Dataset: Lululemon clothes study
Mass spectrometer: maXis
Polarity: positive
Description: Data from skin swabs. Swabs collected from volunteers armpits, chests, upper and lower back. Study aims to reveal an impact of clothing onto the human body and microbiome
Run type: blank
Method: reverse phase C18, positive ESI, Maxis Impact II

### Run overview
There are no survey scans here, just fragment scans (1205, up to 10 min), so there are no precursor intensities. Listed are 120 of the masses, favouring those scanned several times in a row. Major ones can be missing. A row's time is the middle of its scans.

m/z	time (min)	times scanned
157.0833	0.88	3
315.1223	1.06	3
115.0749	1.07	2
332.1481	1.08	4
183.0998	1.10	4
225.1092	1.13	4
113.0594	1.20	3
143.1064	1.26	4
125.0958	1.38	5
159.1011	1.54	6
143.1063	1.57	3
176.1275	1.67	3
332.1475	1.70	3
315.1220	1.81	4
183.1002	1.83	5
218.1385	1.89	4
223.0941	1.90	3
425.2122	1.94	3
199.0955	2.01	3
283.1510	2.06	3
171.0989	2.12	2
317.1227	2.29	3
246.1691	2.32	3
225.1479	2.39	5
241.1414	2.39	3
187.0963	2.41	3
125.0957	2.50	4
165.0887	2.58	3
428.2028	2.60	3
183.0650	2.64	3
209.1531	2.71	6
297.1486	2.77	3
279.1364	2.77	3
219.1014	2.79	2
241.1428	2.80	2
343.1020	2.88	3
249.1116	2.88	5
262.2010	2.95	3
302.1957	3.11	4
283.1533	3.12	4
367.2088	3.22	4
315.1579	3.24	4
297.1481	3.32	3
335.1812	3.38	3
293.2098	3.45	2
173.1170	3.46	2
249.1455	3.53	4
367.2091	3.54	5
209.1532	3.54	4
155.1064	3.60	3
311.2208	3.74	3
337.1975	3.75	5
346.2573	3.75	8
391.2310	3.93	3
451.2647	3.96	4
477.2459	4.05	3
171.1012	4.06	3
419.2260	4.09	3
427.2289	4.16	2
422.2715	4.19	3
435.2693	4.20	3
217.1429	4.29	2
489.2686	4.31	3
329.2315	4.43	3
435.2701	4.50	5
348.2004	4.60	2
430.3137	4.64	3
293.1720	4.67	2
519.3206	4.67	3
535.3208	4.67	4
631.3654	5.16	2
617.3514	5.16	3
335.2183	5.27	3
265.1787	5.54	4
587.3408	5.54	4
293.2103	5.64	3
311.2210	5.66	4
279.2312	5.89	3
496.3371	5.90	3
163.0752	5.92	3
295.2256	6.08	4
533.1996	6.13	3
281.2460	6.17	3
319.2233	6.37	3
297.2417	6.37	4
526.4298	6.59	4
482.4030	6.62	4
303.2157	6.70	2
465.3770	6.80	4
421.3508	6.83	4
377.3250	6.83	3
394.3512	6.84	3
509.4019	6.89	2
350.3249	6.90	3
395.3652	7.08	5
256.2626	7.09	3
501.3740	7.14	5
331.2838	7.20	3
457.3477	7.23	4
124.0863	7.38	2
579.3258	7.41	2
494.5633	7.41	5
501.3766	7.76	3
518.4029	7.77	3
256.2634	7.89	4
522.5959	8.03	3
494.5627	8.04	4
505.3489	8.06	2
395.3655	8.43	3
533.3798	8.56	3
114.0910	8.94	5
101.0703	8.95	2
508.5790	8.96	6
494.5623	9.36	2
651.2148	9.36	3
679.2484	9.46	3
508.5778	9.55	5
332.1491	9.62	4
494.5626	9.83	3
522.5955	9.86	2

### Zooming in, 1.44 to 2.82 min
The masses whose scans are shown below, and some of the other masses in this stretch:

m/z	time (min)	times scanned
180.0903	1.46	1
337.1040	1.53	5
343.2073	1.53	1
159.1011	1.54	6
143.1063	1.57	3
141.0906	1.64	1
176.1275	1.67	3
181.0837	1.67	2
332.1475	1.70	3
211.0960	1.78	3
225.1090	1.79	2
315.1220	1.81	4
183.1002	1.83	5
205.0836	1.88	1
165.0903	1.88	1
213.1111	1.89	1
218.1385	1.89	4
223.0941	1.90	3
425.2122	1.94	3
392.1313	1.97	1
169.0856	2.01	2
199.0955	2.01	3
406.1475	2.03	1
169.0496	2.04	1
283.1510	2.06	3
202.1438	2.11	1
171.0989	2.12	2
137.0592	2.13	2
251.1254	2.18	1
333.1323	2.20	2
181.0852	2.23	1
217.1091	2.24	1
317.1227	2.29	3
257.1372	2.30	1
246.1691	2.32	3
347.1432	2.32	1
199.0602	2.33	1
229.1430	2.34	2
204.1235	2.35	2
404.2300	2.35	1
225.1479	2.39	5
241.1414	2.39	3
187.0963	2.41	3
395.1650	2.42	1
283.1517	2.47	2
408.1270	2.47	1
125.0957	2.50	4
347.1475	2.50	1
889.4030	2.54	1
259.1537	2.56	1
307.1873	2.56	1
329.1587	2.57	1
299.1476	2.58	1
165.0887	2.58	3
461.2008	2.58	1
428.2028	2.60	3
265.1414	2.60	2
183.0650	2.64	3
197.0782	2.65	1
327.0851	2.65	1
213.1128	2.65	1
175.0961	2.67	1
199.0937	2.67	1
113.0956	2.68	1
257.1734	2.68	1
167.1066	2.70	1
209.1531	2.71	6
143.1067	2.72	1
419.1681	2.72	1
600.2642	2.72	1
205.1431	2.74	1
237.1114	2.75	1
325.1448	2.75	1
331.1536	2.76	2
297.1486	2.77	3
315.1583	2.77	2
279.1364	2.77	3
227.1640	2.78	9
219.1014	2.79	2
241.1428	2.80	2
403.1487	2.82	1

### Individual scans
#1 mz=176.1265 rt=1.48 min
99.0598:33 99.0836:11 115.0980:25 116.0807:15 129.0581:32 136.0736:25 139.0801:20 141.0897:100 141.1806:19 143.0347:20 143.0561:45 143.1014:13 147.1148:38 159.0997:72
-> Composition C8H18NO3+; not identified further. A better scan would help confirm this.

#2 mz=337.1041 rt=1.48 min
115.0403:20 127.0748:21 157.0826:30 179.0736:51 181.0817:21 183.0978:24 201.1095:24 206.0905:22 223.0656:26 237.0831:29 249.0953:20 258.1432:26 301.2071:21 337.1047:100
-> Composition C18H18NaO5+; not identified further. Another ion of the same compound would help confirm this.

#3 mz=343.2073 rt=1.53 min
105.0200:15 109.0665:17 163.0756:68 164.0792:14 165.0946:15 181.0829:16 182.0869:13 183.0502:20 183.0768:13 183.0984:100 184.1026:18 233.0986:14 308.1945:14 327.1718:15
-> Composition C16H32NaO6+; not identified further. A better scan would help confirm this. Confidence 0.95.
Fragment ions: 233.0986 C8H18NaO6+ | 183.0984 C8H16NaO3+ | 181.0829 C8H14NaO3+ | 163.0756 C10H11O2+ | 109.0665 C7H9O+ | 105.0200 C3H5O4+

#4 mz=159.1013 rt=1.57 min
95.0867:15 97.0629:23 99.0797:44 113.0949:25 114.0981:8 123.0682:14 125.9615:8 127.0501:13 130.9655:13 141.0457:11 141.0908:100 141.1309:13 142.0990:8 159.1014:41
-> Ion C8H15O3+, likely [M+H]+ of C8H14O3; structure open. A better scan would help confirm this. Confidence 0.81.
Possible structures for C8H14O3 [M+H]+ (probability): 12% 4-[(2S,3R)-3-hydroxybutan-2-yl]-3-methyloxetan-2-one, CC(O)C(C)C1OC(=O)C1C | 5% 7-keto-n-caprylic acid, CC(=O)CCCCCC(=O)O | 3% 2,5-dimethyl-6-oxohexanoic acid, CC(C=O)CCC(C)C(=O)O | 80% other
Fragment ions: 159.1014 C8H15O3+ (precursor) | 141.0908 C8H13O2+ (H2O lost) | 113.0949 C7H13O+ (CH2O2 lost) | 99.0797 C6H11O+ (C2H4O2 lost) | 95.0867 C7H11+ (CH2O2 + H2O lost)

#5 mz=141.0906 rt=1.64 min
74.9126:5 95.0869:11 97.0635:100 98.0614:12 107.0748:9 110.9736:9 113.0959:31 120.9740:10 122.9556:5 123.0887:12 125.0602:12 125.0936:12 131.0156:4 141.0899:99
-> Composition C8H13O2+; not identified further. Confidence 0.90.
Fragment ions: 141.0899 C8H13O2+ (precursor) | 125.0602 C7H9O2+ (CH4 lost) | 113.0959 C7H13O+ (CO lost) | 97.0635 C6H9O+ (C2H4O lost) | 95.0869 C7H11+ (CH2O2 lost)

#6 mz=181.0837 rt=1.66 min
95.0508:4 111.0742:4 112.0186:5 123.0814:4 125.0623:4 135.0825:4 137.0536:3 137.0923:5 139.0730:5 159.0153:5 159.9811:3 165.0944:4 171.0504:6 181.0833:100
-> Composition C8H14NaO3+; not identified further. Another ion of the same compound would help confirm this.

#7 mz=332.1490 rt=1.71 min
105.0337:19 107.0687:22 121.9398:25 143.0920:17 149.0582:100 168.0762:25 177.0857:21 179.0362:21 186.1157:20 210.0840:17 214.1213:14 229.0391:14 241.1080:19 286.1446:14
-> Best ion formula, uncertain: C18H22NO5+. Confidence 0.75.
Possible structures for C18H18O5 [M+NH4]+ (probability): 15% Diethylene glycol dibenzoate, O=C(OCCOCCOC(=O)c1ccccc1)c1ccccc1 | 85% other
Fragment ions: 286.1446 C17H20NO3+ (CH2O2 lost) | 241.1080 C12H17O5+ (C6H5N lost) | 214.1213 C14H16NO+ | 149.0582 C9H9O2+ | 107.0687 C4H11O3+ | 105.0337 C7H5O+

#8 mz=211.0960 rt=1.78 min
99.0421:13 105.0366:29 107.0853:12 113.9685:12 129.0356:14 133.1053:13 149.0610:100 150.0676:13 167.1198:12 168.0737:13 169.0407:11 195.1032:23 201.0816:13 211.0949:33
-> Best ion formula, uncertain: C11H15O4+.

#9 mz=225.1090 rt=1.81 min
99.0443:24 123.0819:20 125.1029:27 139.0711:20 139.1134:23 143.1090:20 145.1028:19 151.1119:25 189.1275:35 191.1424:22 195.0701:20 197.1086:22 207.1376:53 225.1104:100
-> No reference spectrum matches. Formula: undetermined. Small ions: 139.1134 C9H15O+.

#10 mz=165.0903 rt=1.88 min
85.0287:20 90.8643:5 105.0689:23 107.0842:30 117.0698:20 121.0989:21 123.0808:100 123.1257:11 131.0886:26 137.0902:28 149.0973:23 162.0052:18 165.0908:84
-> Ion C10H13O2+, likely [M+H]+ of C10H12O2; structure open. Confidence 0.70.
Fragment ions: 165.0908 C10H13O2+ (precursor) | 123.0808 C8H11O+ (C2H2O lost) | 117.0698 C9H9+ (CH4O2 lost) | 107.0842 C8H11+ (C2H2O2 lost) | 105.0689 C8H9+ (C2H4O2 lost) | 85.0287 C4H5O2+ (C6H8 lost)

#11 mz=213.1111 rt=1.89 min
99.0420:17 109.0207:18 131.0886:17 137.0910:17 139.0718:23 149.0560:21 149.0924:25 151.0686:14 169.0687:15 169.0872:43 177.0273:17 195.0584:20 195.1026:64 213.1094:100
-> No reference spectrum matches. Formula: undetermined. Mass differences fit H2O to 195.1026.

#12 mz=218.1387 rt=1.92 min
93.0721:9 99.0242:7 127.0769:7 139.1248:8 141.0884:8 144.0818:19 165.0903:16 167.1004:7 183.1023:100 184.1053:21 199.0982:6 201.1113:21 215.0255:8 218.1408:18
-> Ion C10H20NO4+, likely [M+NH4]+ of C10H16O4; structure open. Confidence 0.91.
Possible structures for C10H16O4 [M+NH4]+ (probability): 6% 6,9-dioxo-decanoic acid, CC(=O)CCC(=O)CCCCC(=O)O | 4% 2-[1-(carboxymethyl)cyclohexyl]acetic acid, O=C(O)CC1(CC(=O)O)CCCCC1 | 4% CC12CCC3(C)C(C)(OOC3(C)O1)O2 | 86% other
Fragment ions: 218.1408 C10H20NO4+ (precursor) | 201.1113 C10H17O4+ (NH3 lost) | 183.1023 C10H15O3+ (H2O + NH3 lost) | 165.0903 C10H13O2+ (2 H2O + NH3 lost) | 127.0769 C7H11O2+ (C3H9NO2 lost)

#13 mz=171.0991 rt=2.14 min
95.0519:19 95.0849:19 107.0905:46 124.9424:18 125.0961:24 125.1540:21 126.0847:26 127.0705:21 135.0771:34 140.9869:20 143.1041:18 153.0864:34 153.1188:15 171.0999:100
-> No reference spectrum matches. Formula: undetermined. Mass differences fit CO to 143.1041, 2 H2O to 135.0771.

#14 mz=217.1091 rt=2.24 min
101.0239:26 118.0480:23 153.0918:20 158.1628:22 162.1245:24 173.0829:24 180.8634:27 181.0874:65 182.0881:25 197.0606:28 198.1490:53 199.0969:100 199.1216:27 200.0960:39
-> Best ion formula, uncertain: C10H17O5+. Another ion of the same compound would help confirm this.

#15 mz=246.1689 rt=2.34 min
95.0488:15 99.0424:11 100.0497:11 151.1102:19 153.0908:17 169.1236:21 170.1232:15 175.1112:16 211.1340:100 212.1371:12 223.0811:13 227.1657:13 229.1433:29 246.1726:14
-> Composition C12H24NO4+; not identified further. Confidence 0.98.
Fragment ions: 246.1726 C12H24NO4+ (precursor) | 229.1433 C12H21O4+ (NH3 lost) | 211.1340 C12H19O3+ (H2O + NH3 lost) | 175.1112 C12H15O+ | 169.1236 C10H17O2+ (C2H7NO2 lost) | 153.0908 C9H13O2+ | 151.1102 C10H15O+ | 99.0424 C5H7O2+ | 95.0488 C6H7O+

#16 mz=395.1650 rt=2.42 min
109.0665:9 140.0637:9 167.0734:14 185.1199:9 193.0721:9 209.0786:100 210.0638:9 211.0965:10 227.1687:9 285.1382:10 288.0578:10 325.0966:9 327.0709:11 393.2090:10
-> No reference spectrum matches. Formula: undetermined. Small ions: 109.0665 C7H9O+.

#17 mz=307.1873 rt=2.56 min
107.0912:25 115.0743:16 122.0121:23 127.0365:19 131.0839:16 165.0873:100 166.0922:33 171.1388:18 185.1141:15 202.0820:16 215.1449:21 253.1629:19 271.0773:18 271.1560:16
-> Best ion formula, uncertain: C13H27N2O6+. Another ion of the same compound would help confirm this. Confidence 0.58.
Fragment ions: 253.1629 C11H25O6+ (C2H2N2 lost) | 171.1388 C10H19O2+ | 165.0873 C5H13N2O4+ | 131.0839 C10H11+ | 115.0743 C6H11O2+

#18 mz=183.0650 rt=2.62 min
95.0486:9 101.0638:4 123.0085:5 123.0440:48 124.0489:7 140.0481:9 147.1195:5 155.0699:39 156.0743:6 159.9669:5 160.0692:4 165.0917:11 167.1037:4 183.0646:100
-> [M+H]+ of C9H10O4; a weak lead is Syringaldehyde, COc1cc(C=O)cc(OC)c1O or something close to it. A better scan would help confirm this. Confidence 0.59.
Possible structures for C9H10O4 [M+H]+ (probability): 39% Syringaldehyde, COc1cc(C=O)cc(OC)c1O | 3% 1-acetyl-6-oxabicyclo[3.2.1]octane-7,8-dione, CC(=O)C12CCCC(OC1=O)C2=O | 3% 4,5-dihydroxy-3-methoxy-2-methylbenzaldehyde, COc1c(C)c(C=O)cc(O)c1O | 55% other
Fragment ions: 183.0646 C9H11O4+ (precursor) | 155.0699 C8H11O3+ (CO lost) | 123.0440 C7H7O2+ (C2H4O2 lost) | 95.0486 C6H7O+ (C3H4O3 lost)

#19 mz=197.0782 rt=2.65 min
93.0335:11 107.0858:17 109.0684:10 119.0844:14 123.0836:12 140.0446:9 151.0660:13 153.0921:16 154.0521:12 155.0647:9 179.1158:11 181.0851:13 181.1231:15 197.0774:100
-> Composition C8H14NaO4+; not identified further. Another ion of the same compound would help confirm this.

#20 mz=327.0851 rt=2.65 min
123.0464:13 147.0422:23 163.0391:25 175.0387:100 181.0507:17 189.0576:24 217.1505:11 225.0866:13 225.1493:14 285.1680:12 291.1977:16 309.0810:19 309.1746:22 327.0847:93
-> Best ion formula, uncertain: C18H15O6+.

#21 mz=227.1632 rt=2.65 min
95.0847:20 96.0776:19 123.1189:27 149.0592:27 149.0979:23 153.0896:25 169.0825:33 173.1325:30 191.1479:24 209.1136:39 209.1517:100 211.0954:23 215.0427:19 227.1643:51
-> Best ion formula, uncertain: C13H23O3+. Much of the strong signal is not assigned to this ion.

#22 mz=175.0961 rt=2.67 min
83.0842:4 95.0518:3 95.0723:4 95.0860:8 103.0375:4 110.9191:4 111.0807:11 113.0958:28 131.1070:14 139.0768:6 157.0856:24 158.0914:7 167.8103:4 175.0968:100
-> Best ion formula, uncertain: C8H15O4+. Confidence 0.83.
Possible structures for C8H14O4 [M+H]+ (probability): 11% 4-(1-hydroxyethyl)-5-propyl-1,3-dioxolan-2-one, CCCC1OC(=O)OC1C(C)O | 6% 4-tert-butyl-5-(hydroxymethyl)-1,3-dioxolan-2-one, CC(C)(C)C1OC(=O)OC1CO | 83% other
Fragment ions: 175.0968 C8H15O4+ (precursor) | 157.0856 C8H13O3+ (H2O lost) | 139.0768 C8H11O2+ (2 H2O lost) | 131.1070 C7H15O2+ (CO2 lost) | 113.0958 C7H13O+ (CH2O3 lost) | 111.0807 C7H11O+ (CH2O2 + H2O lost) | 103.0375 C4H7O3+ (C4H8O lost) | 95.0860 C7H11+ (CH4O4 lost) | 83.0842 C6H11+ (C2H4O4 lost)

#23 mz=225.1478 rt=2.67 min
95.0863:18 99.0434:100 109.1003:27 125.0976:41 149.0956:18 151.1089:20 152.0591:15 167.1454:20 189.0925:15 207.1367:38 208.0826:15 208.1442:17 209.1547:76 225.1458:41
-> Best ion formula, uncertain: C13H21O3+.

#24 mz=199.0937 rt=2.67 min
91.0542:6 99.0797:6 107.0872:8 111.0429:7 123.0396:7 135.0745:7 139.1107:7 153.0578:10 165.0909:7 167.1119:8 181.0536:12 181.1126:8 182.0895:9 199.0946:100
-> Composition C8H16NaO4+; not identified further. Another ion of the same compound would help confirm this.

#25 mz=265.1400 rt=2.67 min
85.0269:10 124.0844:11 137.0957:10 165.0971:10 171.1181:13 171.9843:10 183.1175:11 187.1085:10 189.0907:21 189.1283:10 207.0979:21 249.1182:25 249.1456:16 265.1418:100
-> Best ion formula, uncertain: C15H21O4+. A better scan would help confirm this.

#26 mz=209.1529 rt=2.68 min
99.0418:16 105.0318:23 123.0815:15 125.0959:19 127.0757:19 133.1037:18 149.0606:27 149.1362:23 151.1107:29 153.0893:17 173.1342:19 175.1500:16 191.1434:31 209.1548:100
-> Composition C13H21O2+; not identified further.

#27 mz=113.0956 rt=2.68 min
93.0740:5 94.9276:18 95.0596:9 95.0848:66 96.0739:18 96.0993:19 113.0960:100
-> Ion C7H13O+, likely [M+H]+ of C7H12O; structure open. Confidence 0.95.
Possible structures for C7H12O [M+H]+ (probability): 14% 2-methylcyclohexanone, CC1CCCCC1=O | 4% 5-Methyl-5-hexen-2-one, C=C(C)CCC(C)=O | 4% 1-methyl-2-methylidenecyclopentan-1-ol, C=C1CCCC1(C)O | 78% other
Fragment ions: 113.0960 C7H13O+ (precursor) | 95.0848 C7H11+ (H2O lost)

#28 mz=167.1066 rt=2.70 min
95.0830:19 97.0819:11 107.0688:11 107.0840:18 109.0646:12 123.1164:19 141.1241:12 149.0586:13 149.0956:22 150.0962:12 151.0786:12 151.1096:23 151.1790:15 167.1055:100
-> Composition C10H15O2+; not identified further.

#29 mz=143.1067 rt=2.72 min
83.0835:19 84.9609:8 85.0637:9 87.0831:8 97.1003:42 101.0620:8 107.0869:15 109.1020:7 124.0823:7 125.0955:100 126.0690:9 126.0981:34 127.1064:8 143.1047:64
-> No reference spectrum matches. Formula: undetermined. Mass differences fit H2O to 125.0955, 2 H2O to 107.0869, CH2O2 to 97.1003. Small ions: 109.1020 C8H13+, 97.1003 C7H13+.

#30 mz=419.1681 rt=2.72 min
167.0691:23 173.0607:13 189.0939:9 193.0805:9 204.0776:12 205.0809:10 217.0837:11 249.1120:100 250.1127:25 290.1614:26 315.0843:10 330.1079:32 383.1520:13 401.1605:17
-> Best ion formula, uncertain: C22H27O8+. Confidence 0.85.
Fragment ions: 401.1605 C22H25O7+ (H2O lost) | 383.1520 C22H23O6+ (2 H2O lost) | 315.0843 C17H15O6+ | 249.1120 C14H17O4+ | 217.0837 C13H13O3+ | 173.0607 C11H9O2+ | 167.0691 C9H11O3+

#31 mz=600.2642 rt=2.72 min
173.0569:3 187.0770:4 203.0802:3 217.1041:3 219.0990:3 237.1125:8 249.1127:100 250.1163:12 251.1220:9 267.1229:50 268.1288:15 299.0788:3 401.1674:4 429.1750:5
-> [M+NH4]+ of C28H38O13; a weak lead is Lyoniresinol 9'-glucoside, COc1cc(C2c3c(cc(OC)c(O)c3OC)CC(CO)C2COC2OC(CO)C(O)C(O)C2O)cc(OC)c1O or something close to it. Confidence 0.55. Likely class: Lignan glycosides.
Fragment ions: 429.1750 C20H29O10+ | 401.1674 C15H29O12+ | 267.1229 C14H19O5+ | 249.1127 C14H17O4+ | 237.1125 C13H17O4+ | 187.0770 C12H11O2+

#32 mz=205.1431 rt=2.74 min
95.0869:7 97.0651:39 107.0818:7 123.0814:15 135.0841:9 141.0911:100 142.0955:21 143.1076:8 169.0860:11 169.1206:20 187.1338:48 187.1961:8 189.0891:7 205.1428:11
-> Ion C10H21O4+, likely [M+H]+ of C10H20O4; structure open. Confidence 0.90.
Fragment ions: 205.1428 C10H21O4+ (precursor) | 187.1338 C10H19O3+ (H2O lost) | 169.1206 C10H17O2+ (2 H2O lost) | 143.1076 C8H15O2+ (C2H6O2 lost) | 141.0911 C8H13O2+ | 123.0814 C8H11O+ | 97.0651 C6H9O+ | 95.0869 C7H11+

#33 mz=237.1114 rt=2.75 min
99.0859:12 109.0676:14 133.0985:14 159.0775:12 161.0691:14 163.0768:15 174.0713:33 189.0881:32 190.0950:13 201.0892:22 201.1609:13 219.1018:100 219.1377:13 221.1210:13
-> Best ion formula, uncertain: C13H17O4+. Much of the strong signal is not assigned to this ion.

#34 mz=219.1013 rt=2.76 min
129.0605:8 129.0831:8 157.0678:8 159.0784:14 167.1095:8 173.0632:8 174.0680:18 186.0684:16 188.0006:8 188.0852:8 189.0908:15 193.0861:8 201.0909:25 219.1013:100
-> Composition C13H15O3+; not identified further.

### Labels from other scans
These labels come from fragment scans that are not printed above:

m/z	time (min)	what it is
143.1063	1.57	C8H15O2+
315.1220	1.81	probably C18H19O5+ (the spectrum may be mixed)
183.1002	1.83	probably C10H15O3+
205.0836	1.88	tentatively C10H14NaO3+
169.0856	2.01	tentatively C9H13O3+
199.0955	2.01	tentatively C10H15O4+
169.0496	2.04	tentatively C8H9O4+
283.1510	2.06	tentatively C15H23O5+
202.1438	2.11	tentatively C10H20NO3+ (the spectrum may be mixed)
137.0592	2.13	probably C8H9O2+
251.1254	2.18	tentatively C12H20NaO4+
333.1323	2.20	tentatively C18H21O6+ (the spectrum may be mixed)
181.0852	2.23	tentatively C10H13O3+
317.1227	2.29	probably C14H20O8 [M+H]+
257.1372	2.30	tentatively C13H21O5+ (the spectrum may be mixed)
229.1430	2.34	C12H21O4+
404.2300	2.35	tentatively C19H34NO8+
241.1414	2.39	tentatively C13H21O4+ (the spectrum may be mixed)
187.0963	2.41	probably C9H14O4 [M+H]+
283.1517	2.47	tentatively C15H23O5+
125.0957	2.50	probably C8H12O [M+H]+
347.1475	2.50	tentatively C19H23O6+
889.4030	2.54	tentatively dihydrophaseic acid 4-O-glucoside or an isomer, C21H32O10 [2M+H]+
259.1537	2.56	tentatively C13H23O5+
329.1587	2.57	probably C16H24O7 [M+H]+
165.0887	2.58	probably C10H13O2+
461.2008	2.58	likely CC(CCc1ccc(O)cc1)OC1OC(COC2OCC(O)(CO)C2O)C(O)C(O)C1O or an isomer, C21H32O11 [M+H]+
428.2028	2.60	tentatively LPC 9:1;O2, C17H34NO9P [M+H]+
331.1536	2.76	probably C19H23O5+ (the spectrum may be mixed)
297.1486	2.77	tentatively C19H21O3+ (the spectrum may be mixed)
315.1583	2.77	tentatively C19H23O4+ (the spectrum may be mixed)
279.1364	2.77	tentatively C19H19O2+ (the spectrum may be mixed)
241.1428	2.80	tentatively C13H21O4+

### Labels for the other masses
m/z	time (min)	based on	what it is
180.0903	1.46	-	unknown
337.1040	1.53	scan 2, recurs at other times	probably C18H18NaO5+ (perhaps background, or a peak's tail)
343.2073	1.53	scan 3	probably C16H32NaO6+
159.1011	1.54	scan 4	probably C8H14O3 [M+H]+
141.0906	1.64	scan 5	C8H13O2+
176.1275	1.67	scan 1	probably C8H18NO3+
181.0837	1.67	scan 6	probably C8H14NaO3+
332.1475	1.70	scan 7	tentatively C18H22NO5+
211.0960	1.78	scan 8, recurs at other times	tentatively C11H15O4+ (perhaps background, or a peak's tail)
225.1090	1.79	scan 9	unknown
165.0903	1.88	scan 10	probably C10H12O2 [M+H]+
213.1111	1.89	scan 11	unknown
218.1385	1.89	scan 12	probably C10H16O4 [M+NH4]+
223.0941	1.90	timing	probably [M+Na]+ of the molecule that gives 218.1385 (C10H16O4)
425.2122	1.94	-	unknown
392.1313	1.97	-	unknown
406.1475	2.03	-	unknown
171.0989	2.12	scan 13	unknown
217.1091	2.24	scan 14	tentatively C10H17O5+
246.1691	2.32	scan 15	C12H24NO4+
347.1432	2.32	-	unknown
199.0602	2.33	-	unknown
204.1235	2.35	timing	probably [M+NH4]+ of the molecule that gives 187.0963 (C9H14O4)
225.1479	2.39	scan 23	tentatively C13H21O3+
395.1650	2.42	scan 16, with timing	probably [2M+Na]+ of the molecule that gives 187.0963 (C9H14O4)
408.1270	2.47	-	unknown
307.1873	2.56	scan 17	tentatively C13H27N2O6+
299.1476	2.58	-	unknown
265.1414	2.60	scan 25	tentatively C15H21O4+
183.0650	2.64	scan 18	tentatively Syringaldehyde or an isomer, C9H10O4 [M+H]+
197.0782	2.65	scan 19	probably C8H14NaO4+
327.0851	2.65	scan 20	tentatively C18H15O6+
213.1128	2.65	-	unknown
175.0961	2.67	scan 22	tentatively C8H15O4+
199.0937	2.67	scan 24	probably C8H16NaO4+
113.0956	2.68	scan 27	probably C7H12O [M+H]+
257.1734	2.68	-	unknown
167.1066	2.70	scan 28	probably C10H15O2+
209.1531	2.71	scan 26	probably C13H21O2+
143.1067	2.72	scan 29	unknown
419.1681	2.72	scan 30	tentatively C22H27O8+
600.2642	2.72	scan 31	tentatively Lyoniresinol 9'-glucoside or an isomer, C28H38O13 [M+NH4]+
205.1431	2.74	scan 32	probably C10H20O4 [M+H]+
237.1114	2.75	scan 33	tentatively C13H17O4+ (the spectrum may be mixed)
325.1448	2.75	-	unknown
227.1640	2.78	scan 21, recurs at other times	tentatively C13H23O3+ (the spectrum may be mixed) (perhaps background, or a peak's tail)
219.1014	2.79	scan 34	probably C13H15O3+
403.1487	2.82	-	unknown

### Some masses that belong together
- At 1.89 min, 2 masses probably come from one molecule, C10H16O4: 218.1385 [M+NH4]+ and 223.0941 [M+Na]+.
- At 2.41 min, 3 masses probably come from one molecule, C9H14O4: 187.0963 [M+H]+, 204.1235 [M+NH4]+ and 395.1650 [2M+Na]+.